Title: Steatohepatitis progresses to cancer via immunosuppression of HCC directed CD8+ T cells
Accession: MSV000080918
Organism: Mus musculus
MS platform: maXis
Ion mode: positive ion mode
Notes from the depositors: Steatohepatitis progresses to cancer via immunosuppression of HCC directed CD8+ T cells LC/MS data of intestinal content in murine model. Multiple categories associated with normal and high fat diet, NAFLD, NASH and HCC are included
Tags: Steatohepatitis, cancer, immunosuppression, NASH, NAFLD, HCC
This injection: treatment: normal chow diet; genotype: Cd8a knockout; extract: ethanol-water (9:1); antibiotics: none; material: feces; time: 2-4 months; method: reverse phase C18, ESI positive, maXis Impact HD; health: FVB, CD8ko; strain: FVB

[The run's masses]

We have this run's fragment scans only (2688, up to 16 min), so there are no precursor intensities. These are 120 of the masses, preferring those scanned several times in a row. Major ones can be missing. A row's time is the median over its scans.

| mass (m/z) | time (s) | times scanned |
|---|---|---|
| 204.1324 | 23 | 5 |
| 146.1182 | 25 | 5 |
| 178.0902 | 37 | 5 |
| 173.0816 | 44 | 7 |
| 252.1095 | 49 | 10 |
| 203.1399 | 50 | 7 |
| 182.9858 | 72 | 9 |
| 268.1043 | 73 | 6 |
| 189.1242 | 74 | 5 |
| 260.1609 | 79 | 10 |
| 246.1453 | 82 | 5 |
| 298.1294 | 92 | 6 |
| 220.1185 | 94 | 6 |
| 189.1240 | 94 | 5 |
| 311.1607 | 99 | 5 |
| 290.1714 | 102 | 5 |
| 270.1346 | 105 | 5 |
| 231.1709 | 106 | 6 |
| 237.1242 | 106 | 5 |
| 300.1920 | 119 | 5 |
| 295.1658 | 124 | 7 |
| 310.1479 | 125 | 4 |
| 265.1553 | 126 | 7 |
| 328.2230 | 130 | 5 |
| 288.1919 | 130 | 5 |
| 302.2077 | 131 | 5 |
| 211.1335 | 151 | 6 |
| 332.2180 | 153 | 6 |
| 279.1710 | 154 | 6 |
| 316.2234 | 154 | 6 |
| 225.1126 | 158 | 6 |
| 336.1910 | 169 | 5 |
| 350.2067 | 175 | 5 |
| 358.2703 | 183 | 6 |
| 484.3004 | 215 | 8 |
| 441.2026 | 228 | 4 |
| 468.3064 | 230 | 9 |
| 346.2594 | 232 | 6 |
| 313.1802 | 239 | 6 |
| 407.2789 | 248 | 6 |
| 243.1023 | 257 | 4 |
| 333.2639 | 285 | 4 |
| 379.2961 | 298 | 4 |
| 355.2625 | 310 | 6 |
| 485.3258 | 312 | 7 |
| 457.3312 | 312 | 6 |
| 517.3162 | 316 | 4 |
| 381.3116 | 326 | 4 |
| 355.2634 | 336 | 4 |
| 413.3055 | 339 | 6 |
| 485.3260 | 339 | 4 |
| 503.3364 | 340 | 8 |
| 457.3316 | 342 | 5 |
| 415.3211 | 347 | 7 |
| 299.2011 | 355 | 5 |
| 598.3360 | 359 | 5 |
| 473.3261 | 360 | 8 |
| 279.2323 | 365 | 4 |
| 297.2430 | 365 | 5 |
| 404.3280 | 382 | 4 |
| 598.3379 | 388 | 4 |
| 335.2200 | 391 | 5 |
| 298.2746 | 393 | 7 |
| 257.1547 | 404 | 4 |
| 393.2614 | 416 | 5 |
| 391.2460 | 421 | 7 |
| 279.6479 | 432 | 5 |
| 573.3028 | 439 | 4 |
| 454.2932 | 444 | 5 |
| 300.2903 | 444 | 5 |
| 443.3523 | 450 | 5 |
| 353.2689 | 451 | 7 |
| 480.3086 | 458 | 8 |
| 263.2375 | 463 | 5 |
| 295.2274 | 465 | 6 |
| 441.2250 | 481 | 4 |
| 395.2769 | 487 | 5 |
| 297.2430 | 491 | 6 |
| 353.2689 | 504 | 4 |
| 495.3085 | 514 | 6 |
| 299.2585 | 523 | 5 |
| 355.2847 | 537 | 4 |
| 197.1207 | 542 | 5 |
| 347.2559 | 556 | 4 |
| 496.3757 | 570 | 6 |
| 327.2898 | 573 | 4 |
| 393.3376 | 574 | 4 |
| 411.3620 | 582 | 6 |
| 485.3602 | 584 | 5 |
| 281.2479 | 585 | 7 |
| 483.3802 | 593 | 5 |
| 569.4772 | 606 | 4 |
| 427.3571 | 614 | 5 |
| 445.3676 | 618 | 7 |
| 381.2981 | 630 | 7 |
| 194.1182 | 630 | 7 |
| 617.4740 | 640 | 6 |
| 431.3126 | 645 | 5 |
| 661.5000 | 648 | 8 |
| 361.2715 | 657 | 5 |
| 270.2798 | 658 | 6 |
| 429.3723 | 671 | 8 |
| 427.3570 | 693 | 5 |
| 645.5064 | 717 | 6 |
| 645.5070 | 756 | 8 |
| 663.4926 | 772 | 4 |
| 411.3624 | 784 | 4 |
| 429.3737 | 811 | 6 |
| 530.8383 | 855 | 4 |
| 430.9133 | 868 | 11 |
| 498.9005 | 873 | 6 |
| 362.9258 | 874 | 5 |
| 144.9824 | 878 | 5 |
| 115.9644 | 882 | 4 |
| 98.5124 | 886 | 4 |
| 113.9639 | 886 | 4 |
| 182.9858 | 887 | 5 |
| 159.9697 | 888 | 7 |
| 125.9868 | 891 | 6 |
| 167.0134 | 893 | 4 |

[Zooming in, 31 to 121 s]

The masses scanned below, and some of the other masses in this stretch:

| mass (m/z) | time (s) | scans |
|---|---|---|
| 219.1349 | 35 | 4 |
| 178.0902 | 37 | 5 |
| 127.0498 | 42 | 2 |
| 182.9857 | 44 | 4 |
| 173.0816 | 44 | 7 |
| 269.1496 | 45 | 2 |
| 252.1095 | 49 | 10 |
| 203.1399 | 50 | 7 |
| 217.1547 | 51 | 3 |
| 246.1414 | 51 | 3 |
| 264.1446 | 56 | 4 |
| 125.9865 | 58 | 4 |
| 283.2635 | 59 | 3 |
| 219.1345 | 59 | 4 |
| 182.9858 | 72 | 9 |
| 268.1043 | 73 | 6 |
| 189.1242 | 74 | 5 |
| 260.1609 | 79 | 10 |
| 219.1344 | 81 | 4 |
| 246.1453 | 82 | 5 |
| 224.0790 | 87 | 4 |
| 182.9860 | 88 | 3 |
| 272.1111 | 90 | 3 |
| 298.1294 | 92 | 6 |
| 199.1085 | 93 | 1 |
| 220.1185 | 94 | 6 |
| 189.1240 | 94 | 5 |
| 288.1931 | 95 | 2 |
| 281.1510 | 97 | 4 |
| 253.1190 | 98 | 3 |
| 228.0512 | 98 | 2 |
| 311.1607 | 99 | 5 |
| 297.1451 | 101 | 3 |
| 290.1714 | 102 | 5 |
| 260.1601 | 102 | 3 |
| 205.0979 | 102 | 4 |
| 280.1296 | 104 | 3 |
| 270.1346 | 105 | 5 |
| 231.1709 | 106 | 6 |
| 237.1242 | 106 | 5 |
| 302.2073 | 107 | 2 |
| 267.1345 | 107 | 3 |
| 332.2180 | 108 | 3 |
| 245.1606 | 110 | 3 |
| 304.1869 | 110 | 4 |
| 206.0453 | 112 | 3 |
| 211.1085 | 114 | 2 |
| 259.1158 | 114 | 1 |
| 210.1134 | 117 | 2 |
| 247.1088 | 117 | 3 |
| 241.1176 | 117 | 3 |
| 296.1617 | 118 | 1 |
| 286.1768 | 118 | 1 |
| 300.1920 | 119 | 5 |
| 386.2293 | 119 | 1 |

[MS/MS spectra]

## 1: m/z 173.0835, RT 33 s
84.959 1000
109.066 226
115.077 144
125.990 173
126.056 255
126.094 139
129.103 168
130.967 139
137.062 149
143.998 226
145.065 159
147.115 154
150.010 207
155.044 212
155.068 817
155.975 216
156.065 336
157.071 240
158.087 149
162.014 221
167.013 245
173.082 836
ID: Precursor loses 2 H2O to 137.062. Small ions: 109.066 C7H9O+.

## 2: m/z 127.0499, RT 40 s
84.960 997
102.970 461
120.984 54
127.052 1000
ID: Tentative composition C5H7N2O2+. A better scan would help confirm this. Some main peaks are unassigned, so the spectrum may be mixed.

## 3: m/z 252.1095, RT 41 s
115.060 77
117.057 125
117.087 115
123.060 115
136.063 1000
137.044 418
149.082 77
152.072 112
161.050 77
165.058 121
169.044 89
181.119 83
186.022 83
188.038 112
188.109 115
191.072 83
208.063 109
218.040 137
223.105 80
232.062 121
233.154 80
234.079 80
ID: Tentative composition C10H14N5O3+.

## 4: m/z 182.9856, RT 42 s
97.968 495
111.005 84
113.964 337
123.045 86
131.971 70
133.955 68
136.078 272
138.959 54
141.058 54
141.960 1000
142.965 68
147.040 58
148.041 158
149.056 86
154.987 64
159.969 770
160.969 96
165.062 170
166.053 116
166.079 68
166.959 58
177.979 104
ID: Likely inorganic or metal-containing ion. Confidence 0.80.

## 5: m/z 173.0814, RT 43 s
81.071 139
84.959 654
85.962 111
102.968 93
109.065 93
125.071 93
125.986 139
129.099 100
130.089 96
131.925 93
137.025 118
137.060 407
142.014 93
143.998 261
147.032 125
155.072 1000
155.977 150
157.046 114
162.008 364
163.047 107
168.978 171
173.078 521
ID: Precursor loses H2O to 155.072, 2 H2O to 137.060. Small ions: 81.071 C6H9+.

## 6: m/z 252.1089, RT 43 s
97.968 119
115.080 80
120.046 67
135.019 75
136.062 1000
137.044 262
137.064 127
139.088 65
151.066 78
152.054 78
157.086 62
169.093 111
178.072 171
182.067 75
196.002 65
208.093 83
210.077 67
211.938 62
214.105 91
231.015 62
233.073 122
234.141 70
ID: Likely formula C10H13N5O3 ([M+H]+, ion C10H14N5O3+). Confidence 0.90.
Ranked candidates for C10H13N5O3 [M+H]+: cordycepin, Nc1ncnc2c1ncn2C1OC(CO)CC1O, p=24% | 5'-deoxyadenosine, CC1OC(n2cnc3c(N)ncnc32)C(O)C1O, p=4% | Oxetanocin A, Nc1ncnc2c1ncn2C1OC(CO)C1CO, p=3% | not listed, p=69%
Peaks: 120.046 = C7H6NO+ (C3H8N4O2 lost) | 136.062 = C5H6N5+ (C5H8O3 lost) | 178.072 = C7H8N5O+ (C3H6O2 lost) | 182.067 = C6H8N5O2+ (C4H6O lost)

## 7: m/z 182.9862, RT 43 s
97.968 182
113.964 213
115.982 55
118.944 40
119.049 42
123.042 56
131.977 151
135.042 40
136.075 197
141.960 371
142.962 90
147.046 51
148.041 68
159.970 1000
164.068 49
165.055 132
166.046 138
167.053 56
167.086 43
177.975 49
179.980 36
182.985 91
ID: Likely inorganic or metal-containing ion. Confidence 0.80.

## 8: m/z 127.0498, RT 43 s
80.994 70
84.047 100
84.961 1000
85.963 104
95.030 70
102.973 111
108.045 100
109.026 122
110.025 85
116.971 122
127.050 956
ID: Composition C5H7N2O2+; not identified further. A better scan would help confirm this. Some main peaks are unassigned, so the spectrum may be mixed.

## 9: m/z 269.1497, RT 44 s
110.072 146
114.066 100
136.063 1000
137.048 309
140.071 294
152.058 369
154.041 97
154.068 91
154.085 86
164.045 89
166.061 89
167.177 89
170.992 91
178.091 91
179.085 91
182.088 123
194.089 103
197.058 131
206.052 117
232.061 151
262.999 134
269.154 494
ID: Ranked ion formulas (unconfirmed): C13H21N2O4+, score 0.10. Small ions: 140.071 C7H10NO2+.

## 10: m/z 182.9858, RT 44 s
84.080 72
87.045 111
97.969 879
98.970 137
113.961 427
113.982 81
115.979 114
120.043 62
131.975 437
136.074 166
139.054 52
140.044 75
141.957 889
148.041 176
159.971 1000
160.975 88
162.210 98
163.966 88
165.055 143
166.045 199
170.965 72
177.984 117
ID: Likely inorganic or metal-containing ion. Confidence 0.80.

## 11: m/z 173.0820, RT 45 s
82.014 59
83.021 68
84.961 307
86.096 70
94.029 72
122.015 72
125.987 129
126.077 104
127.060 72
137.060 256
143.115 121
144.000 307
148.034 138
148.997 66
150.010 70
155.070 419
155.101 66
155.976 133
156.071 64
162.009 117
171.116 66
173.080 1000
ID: Small ions: 86.096 C5H12N+.

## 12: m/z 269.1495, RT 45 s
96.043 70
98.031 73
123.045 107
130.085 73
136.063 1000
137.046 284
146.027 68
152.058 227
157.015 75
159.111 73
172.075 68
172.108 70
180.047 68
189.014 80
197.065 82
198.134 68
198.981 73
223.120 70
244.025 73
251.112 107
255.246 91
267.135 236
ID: Ranked ion formulas (unconfirmed): C13H21N2O4+, score 0.14. Small ions: 123.045 C7H7O2+.

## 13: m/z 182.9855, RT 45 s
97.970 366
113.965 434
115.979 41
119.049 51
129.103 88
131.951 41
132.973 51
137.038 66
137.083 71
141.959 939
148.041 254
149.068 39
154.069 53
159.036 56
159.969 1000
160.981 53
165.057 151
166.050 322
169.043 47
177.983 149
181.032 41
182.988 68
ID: Likely inorganic or metal-containing ion. Confidence 0.80.

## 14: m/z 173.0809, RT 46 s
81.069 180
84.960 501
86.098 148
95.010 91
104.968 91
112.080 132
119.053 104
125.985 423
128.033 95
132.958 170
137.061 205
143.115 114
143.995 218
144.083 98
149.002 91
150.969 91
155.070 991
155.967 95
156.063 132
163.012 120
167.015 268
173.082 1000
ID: Precursor loses H2O to 155.070, 2 H2O to 137.061.

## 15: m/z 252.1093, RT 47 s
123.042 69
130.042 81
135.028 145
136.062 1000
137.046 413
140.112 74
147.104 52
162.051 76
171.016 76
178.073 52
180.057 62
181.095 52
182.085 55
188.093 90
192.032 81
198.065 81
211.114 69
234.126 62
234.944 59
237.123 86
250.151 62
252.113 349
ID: Likely formula C10H13N5O3 ([M+H]+, ion C10H14N5O3+). Confidence 0.73.
Ranked candidates for C10H13N5O3 [M+H]+: cordycepin, Nc1ncnc2c1ncn2C1OC(CO)CC1O, p=10% | not listed, p=90%
Peaks: 136.062 = C5H6N5+ (C5H8O3 lost) | 137.046 = C5H5N4O+ (C5H9NO2 lost) | 178.073 = C7H8N5O+ (C3H6O2 lost) | 188.093 = C9H10N5+ (CH2O2 + H2O lost) | 252.113 = precursor

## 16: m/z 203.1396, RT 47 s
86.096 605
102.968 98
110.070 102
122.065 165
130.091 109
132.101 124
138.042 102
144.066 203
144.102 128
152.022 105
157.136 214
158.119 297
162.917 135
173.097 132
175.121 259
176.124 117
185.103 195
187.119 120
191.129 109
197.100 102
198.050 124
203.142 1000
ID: Ranked ion formulas (unconfirmed): C9H19N2O3+, score 0.42. Precursor loses CH3NO to 158.119, C3H9N to 144.066. Small ions: 158.119 C8H16NO2+, 144.066 C6H10NO3+, 86.096 C5H12N+.

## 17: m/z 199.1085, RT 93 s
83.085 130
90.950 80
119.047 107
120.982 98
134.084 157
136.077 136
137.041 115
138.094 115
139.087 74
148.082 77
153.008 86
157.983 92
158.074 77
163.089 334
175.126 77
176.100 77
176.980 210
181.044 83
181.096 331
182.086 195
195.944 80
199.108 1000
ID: Tentative composition C9H15N2O3+.

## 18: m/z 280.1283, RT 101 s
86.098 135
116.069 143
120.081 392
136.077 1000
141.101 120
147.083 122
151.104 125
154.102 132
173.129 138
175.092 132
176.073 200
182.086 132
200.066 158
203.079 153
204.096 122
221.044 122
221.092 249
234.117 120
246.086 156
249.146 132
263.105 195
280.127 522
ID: Ranked ion formulas (unconfirmed): C13H18N3O4+, score 0.59. The first would be C13H17N3O4 as [M+H]+. If C13H18N3O4+: assigned ions: 263.105 C13H15N2O4+, 246.086 C12H12N3O3+, 221.092 C11H13N2O3+, 200.066 C7H10N3O4+, 136.077 C8H10NO+, 120.081 C8H10N+.

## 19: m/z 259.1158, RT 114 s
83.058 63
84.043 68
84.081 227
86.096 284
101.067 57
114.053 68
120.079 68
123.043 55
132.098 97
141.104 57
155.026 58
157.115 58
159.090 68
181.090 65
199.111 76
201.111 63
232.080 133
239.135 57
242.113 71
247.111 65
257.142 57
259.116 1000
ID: Small ions: 86.096 C5H12N+, 84.081 C5H10N+.

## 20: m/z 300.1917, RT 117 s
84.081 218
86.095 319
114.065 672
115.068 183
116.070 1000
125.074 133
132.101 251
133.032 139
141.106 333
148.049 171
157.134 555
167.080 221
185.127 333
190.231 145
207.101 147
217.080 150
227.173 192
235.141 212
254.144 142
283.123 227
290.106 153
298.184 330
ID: Small ions: 116.070 C5H10NO2+, 84.081 C5H10N+.

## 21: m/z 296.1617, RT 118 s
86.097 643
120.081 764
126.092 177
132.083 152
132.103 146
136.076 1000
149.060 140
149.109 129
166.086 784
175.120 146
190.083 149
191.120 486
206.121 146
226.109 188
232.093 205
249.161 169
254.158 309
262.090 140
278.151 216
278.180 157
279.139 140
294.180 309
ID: Ranked ion formulas (unconfirmed): C14H22N3O4+, score 0.68. The first would be C14H21N3O4 as [M+H]+. If C14H22N3O4+: fragment formulas: 278.151 C14H20N3O3+, 226.109 C11H16NO4+, 191.120 C11H15N2O+, 190.083 C6H12N3O4+, 166.086 C9H12NO2+, 149.060 C9H9O2+, 136.076 C8H10NO+, 132.103 C6H14NO2+, 126.092 C7H12NO+, 120.081 C8H10N+, 86.097 C5H12N+. Precursor loses H2O to 278.151.

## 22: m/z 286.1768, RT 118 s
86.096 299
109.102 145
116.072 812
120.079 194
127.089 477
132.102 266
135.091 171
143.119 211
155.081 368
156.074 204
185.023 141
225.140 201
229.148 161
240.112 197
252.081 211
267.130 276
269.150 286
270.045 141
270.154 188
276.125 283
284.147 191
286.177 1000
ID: Likely formula C13H23N3O4 ([M+H]+, ion C13H24N3O4+). Confidence 0.80.
Ranked candidates for C13H23N3O4 [M+H]+: CC(C)CC(N)C(=O)NCC(=O)N1CCCC1C(=O)O, p=19% | Ile-Gly-Pro, CCC(C)C(N)C(=O)NCC(=O)N1CCCC1C(=O)O, p=7% | Gly-Ile-Pro, CCC(C)C(NC(=O)CN)C(=O)N1CCCC1C(=O)O, p=7% | Gly-Leu-Pro, CC(C)CC(NC(=O)CN)C(=O)N1CCCC1C(=O)O, p=6% | CCC(C)C(NC(=O)N1CCCC(C(N)=O)C1)C(=O)O, p=4% | not listed, p=57%
Peaks: 86.096 = C5H12N+ | 109.102 = C8H13+ (C5H11N3O4 lost) | 116.072 = C5H10NO2+ (C8H14N2O2 lost) | 132.102 = C6H14NO2+ (C7H10N2O2 lost) | 135.091 = C8H11N2+ (C5H13NO4 lost) | 143.119 = C7H15N2O+ (C6H9NO3 lost) | 155.081 = C7H11N2O2+ (C6H13NO2 lost) | 240.112 = C11H16N2O4+• | 269.150 = C13H21N2O4+ (NH3 lost) | 286.177 = precursor

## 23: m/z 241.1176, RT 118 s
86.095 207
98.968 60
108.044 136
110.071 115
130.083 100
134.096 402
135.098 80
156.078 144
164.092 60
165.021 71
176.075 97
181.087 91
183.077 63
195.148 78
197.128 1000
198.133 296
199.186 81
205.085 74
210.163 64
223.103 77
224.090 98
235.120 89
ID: Ranked ion formulas (unconfirmed): C11H17N2O4+, score 0.69. The first would be C11H16N2O4 as [M+H]+. If C11H17N2O4+: fragment formulas: 197.128 C10H17N2O2+, 183.077 C8H11N2O3+, 181.087 C10H13O3+, 164.092 C6H14NO4+, 134.096 C9H12N+, 108.044 C6H6NO+. Precursor loses CO2 to 197.128.

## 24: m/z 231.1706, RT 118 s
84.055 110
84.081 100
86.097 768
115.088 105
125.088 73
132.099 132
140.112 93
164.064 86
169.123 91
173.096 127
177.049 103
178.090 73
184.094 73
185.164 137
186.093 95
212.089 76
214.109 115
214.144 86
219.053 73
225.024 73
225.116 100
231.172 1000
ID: Likely formula C11H22N2O3 ([M+H]+, ion C11H23N2O3+). Confidence 0.88. Likely class: Carboxylic acids and derivatives.
Peaks: 84.081 = C5H10N+ (C6H13NO3 lost) | 86.097 = C5H12N+ (C6H11NO3 lost) | 169.123 = C10H17O2+ (CH6N2O lost) | 185.164 = C10H21N2O+ (CH2O2 lost) | 214.144 = C11H20NO3+ (NH3 lost) | 231.172 = precursor

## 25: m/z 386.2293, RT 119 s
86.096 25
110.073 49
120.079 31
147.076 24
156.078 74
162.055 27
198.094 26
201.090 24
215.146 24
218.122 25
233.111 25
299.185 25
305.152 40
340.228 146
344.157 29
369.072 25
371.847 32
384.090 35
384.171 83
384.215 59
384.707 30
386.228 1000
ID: Tentative composition C18H32N3O6+. A better scan would help confirm this.

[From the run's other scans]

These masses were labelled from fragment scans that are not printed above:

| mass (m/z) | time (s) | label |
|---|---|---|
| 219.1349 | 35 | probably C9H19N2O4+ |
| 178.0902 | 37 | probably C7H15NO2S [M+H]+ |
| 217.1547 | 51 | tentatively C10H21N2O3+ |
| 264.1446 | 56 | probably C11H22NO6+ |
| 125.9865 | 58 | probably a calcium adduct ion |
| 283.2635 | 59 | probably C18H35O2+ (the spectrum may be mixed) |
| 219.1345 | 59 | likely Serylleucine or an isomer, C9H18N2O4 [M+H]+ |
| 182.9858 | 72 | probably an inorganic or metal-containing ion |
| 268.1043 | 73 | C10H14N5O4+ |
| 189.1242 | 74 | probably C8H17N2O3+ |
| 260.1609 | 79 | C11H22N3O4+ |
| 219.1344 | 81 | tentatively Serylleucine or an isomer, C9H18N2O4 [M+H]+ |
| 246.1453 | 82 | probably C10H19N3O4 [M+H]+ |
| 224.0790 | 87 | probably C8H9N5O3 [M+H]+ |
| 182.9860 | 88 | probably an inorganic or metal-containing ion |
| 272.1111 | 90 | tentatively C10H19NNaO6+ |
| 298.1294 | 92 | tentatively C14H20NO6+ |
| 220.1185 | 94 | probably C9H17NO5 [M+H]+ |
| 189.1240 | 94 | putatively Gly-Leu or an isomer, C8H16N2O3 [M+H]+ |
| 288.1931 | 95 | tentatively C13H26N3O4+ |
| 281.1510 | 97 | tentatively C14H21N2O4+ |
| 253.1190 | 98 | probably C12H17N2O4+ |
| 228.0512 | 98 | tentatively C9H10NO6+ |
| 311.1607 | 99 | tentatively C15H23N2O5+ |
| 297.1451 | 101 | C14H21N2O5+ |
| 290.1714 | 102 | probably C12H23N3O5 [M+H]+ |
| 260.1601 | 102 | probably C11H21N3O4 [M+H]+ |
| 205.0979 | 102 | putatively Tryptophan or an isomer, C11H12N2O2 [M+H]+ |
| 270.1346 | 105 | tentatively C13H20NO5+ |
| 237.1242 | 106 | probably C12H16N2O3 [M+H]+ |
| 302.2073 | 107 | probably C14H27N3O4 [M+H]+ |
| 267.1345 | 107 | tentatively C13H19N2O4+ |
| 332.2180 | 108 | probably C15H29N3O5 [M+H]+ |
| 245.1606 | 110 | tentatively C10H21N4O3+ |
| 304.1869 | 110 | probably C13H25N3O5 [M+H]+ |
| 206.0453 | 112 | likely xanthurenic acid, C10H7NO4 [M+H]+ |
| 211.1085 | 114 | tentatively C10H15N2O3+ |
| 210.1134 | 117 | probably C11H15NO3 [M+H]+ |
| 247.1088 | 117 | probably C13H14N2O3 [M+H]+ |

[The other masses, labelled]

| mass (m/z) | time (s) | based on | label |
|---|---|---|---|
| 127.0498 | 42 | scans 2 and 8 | tentatively C5H7N2O2+ (the spectrum may be mixed) |
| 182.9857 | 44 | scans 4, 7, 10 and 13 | probably an inorganic or metal-containing ion |
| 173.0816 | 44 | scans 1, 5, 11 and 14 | unknown |
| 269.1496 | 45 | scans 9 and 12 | unknown |
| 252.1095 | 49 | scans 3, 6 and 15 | probably C10H13N5O3 [M+H]+ |
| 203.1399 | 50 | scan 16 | unknown |
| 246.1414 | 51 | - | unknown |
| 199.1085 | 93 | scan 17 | tentatively C9H15N2O3+ |
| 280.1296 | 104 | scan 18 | unknown |
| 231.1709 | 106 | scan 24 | probably C11H22N2O3 [M+H]+ |
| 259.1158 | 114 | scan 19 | unknown |
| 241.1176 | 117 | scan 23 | unknown |
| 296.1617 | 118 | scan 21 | unknown |
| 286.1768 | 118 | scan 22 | probably C13H23N3O4 [M+H]+ |
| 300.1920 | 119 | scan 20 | unknown |
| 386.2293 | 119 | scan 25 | tentatively C18H32N3O6+ |